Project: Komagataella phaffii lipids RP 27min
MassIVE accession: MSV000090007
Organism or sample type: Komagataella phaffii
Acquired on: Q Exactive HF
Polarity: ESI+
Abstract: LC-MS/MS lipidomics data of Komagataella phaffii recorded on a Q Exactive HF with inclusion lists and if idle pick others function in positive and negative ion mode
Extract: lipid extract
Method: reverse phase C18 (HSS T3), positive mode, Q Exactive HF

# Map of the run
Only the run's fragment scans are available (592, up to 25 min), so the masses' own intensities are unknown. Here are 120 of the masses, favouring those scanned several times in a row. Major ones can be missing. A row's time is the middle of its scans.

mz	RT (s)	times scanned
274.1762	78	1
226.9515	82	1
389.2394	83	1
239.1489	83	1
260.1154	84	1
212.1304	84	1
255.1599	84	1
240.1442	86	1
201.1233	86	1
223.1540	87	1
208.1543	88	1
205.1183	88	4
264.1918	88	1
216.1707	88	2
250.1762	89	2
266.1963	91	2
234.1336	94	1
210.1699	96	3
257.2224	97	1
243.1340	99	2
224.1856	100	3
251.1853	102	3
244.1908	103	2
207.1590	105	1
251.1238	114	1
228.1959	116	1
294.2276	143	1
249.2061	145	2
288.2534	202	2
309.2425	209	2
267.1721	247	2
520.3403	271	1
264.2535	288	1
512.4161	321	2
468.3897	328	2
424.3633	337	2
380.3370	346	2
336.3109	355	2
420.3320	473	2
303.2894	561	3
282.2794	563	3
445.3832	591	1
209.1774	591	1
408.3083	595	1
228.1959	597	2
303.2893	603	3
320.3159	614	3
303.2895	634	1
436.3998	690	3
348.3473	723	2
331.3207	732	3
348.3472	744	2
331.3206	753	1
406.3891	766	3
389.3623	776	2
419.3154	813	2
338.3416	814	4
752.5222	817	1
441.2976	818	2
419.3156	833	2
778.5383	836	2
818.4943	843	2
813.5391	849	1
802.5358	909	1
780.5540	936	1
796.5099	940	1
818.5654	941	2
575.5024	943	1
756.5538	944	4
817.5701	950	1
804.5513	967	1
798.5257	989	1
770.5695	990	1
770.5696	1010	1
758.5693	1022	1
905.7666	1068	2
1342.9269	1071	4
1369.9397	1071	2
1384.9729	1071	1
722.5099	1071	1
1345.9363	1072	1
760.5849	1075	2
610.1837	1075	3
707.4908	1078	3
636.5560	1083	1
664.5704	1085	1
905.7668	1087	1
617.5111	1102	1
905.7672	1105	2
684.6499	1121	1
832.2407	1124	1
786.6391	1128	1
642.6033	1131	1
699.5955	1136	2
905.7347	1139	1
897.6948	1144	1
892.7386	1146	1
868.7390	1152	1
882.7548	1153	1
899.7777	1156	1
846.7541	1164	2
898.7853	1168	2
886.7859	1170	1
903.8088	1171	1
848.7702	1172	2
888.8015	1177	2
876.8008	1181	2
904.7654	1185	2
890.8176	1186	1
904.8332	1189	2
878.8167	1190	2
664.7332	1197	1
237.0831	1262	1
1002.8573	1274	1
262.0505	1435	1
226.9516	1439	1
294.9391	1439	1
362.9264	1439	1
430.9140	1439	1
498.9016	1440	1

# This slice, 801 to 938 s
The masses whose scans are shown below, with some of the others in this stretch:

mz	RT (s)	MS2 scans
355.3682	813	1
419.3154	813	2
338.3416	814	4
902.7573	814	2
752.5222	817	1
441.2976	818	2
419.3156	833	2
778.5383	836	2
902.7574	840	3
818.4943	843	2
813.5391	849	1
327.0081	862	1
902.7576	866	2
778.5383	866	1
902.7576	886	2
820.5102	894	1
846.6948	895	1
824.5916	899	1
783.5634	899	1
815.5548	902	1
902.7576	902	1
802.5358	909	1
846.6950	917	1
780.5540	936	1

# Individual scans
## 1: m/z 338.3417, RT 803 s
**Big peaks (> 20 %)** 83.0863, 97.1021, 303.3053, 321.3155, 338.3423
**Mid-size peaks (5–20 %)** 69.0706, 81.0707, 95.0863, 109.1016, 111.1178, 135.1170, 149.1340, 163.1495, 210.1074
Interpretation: Low-mass fragments fit 111.1178 C8H15+, 109.1016 C8H13+, 97.1021 C7H13+, 95.0863 C7H11+, 83.0863 C6H11+, 81.0707 C6H9+, 69.0706 C5H9+.

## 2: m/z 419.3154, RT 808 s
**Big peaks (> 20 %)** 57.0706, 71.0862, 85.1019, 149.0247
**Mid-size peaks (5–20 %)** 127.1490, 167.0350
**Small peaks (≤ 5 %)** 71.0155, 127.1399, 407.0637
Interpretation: Formula only (level 4): ion C26H43O4+; adduct uncertain.
Peaks:
- 167.0350 = C8H7O4+
- 149.0247 = C8H5O3+
- 127.1490 = C9H19+
- 85.1019 = C6H13+
- 71.0862 = C5H11+
- 57.0706 = C4H9+

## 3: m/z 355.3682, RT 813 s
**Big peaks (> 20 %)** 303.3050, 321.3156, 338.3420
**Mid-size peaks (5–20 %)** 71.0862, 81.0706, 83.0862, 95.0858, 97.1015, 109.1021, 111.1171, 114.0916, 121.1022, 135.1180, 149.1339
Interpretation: Tentative composition C22H47N2O+.

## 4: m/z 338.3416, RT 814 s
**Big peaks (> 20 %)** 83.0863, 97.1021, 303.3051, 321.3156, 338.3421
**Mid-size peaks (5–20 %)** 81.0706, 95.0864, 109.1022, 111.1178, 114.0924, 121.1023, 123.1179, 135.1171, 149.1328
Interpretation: Low-mass fragments fit 123.1179 C9H15+, 121.1023 C9H13+, 114.0924 C6H12NO+, 111.1178 C8H15+, 109.1022 C8H13+, 97.1021 C7H13+, 95.0864 C7H11+, 83.0863 C6H11+, 81.0706 C6H9+.

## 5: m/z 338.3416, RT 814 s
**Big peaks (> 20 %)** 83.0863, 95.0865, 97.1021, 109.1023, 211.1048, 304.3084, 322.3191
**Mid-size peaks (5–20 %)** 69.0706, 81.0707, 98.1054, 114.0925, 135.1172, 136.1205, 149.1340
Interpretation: The ion is C22H44NO+.
Peaks:
- 149.1340 = C11H17+
- 135.1172 = C10H15+
- 114.0925 = C6H12NO+
- 109.1023 = C8H13+
- 97.1021 = C7H13+
- 95.0865 = C7H11+
- 83.0863 = C6H11+
- 81.0707 = C6H9+
- 69.0706 = C5H9+

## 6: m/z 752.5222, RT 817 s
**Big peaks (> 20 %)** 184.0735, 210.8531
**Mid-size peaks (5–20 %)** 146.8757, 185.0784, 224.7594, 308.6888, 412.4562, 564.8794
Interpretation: Fragments are those of a phosphatidylcholine. Mass fits PC 34:5, C42H74NO8P, as [M+H]+.
Peaks:
- 412.4562 = C27H58NO+

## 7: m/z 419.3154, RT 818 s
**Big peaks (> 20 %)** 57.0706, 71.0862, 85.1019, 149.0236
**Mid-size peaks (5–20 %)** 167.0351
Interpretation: Low-mass fragments fit 85.1019 C6H13+, 71.0862 C5H11+, 57.0706 C4H9+.

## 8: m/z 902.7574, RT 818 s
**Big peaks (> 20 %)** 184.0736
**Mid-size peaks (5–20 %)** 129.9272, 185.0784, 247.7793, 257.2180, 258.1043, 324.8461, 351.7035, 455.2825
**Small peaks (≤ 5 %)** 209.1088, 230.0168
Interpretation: PC 44:0, C52H104NO8P, [M+H]+; phosphatidylcholine by its class-specific fragments.

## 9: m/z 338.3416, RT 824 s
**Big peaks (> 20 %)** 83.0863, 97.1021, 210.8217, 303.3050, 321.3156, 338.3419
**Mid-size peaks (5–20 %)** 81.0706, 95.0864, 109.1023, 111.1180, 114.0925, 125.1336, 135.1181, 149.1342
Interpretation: Low-mass fragments fit 135.1181 C10H15+, 125.1336 C9H17+, 114.0925 C6H12NO+, 111.1180 C8H15+, 109.1023 C8H13+, 97.1021 C7H13+, 95.0864 C7H11+, 83.0863 C6H11+, 81.0706 C6H9+.

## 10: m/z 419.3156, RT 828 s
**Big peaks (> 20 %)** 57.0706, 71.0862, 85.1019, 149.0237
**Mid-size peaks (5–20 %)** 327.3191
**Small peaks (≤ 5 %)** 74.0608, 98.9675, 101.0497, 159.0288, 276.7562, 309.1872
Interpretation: Tentative composition C26H43O4+. The call may need more than this one scan.
Peaks:
- 85.1019 = C6H13+
- 71.0862 = C5H11+
- 57.0706 = C4H9+

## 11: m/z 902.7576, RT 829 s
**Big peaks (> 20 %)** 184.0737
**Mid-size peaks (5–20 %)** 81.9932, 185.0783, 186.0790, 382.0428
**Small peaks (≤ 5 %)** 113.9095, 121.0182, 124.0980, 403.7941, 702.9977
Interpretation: phosphatidylcholine; PC 44:0; C52H104NO8P; [M+H]+.
Peaks:
- 81.9932 = C3NO2+

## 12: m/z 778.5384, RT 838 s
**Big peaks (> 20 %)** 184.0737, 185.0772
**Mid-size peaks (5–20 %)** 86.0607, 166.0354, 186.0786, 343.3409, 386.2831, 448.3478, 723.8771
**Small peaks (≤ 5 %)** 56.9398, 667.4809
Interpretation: Fragments are those of a phosphatidylcholine. Mass fits PC 36:6, C44H76NO8P, as [M+H]+.
Peaks:
- 448.3478 = C27H46NO4+
- 86.0607 = C4H8NO+

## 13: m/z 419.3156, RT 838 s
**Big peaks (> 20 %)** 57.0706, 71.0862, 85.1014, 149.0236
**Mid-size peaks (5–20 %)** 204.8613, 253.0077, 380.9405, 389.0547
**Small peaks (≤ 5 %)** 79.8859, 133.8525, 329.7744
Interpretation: Tentative composition C26H43O4+. The call may need more than this one scan.

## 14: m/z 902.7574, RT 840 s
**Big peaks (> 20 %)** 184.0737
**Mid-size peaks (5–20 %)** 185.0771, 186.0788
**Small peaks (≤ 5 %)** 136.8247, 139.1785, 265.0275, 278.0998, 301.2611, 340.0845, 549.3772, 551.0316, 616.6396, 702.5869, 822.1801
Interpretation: Lipid: PC 44:0 (C52H104NO8P, [M+H]+).
Peaks:
- 702.5869 = C40H81NO6P+

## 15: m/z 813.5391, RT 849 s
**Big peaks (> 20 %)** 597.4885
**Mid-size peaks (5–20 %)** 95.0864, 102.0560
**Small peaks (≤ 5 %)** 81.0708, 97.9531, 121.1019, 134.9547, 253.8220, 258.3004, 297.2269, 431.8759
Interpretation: Low-mass fragments fit 102.0560 C4H8NO2+, 95.0864 C7H11+.

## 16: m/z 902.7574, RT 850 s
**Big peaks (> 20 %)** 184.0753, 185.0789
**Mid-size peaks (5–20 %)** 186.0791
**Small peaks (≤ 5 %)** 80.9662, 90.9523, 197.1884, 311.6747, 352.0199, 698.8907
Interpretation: Level 3: PC 44:0 | C52H104NO8P | [M+H]+.
Peaks:
- 184.0753 = C5H15NO4P+

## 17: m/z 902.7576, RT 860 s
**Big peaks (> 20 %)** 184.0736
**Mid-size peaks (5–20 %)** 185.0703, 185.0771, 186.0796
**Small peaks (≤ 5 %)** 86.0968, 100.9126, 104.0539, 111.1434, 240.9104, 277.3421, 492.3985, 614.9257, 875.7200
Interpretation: Level 3: PC 44:0 | C52H104NO8P | [M+H]+.

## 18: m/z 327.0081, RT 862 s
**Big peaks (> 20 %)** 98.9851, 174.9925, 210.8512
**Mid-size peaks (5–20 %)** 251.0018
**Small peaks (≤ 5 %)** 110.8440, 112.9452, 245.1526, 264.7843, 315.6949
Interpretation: Tentative composition C9H19Cl3O4P+. The call may need more than this one scan.

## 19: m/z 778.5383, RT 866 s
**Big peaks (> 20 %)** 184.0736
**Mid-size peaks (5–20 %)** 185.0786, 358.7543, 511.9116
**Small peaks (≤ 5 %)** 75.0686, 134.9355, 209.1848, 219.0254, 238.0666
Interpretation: Level 3: PC 36:6 | C44H76NO8P | [M+H]+.

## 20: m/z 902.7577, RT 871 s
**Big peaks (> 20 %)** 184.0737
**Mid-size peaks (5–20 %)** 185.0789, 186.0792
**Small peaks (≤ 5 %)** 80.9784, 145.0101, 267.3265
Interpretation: PC 44:0, C52H104NO8P, [M+H]+; phosphatidylcholine by its class-specific fragments.

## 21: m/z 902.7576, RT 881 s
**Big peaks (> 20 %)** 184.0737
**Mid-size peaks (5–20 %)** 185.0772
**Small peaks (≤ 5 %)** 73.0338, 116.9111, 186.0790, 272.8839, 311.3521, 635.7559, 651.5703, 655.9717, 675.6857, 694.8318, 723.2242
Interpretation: Lipid: PC 44:0 (C52H104NO8P, [M+H]+).

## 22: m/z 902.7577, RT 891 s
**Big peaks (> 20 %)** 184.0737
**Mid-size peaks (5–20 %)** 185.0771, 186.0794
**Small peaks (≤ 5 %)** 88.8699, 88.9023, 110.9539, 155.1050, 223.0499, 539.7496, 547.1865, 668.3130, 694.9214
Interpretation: [M+H]+ of PC 44:0, C52H104NO8P (rule-based lipid annotation).

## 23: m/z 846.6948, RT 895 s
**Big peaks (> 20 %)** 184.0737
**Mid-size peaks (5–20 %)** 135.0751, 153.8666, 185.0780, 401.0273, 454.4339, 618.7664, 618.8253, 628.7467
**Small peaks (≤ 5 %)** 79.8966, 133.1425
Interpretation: Level 3: PC 40:0 | C48H96NO8P | [M+H]+.

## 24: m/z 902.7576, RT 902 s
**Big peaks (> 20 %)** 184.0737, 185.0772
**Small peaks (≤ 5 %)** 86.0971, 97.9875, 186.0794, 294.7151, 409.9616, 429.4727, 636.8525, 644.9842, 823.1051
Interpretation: [M+H]+ of PC 44:0, C52H104NO8P (rule-based lipid annotation).

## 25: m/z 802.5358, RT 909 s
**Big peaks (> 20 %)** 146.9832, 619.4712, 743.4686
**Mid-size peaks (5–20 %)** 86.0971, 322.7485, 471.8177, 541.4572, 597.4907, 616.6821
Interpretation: Ion C44H78NNaO8P+, likely [M+Na]+ of C44H78NO8P; structure open. Likely class: Glycerophospholipids.
Peaks:
- 743.4686 = C41H69NaO8P+ loss of C3H9N
- 146.9832 = C2H5NaO4P+
- 86.0971 = C5H12N+

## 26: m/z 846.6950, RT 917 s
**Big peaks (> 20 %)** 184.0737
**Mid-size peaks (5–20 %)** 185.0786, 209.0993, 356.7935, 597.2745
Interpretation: Fragments are those of a phosphatidylcholine. Mass fits PC 40:0, C48H96NO8P, as [M+H]+.

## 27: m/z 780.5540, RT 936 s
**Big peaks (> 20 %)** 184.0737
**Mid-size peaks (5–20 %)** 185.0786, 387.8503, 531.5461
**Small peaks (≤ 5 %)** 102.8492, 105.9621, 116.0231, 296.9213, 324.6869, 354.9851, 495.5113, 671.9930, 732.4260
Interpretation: [M+H]+ of PC 36:5, C44H78NO8P (rule-based lipid annotation).

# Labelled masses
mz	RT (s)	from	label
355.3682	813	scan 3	tentatively C22H47N2O+
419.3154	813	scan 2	C26H43O4+
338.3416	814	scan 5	C22H44NO+
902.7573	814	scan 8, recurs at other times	PC 44:0, C52H104NO8P [M+H]+ (perhaps background, or a peak's tail)
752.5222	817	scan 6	PC 34:5, C42H74NO8P [M+H]+
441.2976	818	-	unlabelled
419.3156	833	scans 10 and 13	tentatively C26H43O4+
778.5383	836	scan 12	PC 36:6, C44H76NO8P [M+H]+
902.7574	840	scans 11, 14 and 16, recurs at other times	PC 44:0, C52H104NO8P [M+H]+ (perhaps background, or a peak's tail)
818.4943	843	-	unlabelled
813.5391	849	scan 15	unlabelled
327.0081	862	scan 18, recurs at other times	tentatively C9H19Cl3O4P+ (perhaps background, or a peak's tail)
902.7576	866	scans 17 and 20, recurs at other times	PC 44:0, C52H104NO8P [M+H]+ (perhaps background, or a peak's tail)
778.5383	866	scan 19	PC 36:6, C44H76NO8P [M+H]+
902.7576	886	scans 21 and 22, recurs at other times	PC 44:0, C52H104NO8P [M+H]+ (perhaps background, or a peak's tail)
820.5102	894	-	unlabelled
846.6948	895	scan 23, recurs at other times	PC 40:0, C48H96NO8P [M+H]+ (perhaps background, or a peak's tail)
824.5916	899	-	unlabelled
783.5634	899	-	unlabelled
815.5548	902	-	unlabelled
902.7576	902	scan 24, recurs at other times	PC 44:0, C52H104NO8P [M+H]+ (perhaps background, or a peak's tail)
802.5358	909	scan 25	probably C44H78NO8P [M+Na]+
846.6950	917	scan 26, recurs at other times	PC 40:0, C48H96NO8P [M+H]+ (perhaps background, or a peak's tail)
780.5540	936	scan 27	PC 36:5, C44H78NO8P [M+H]+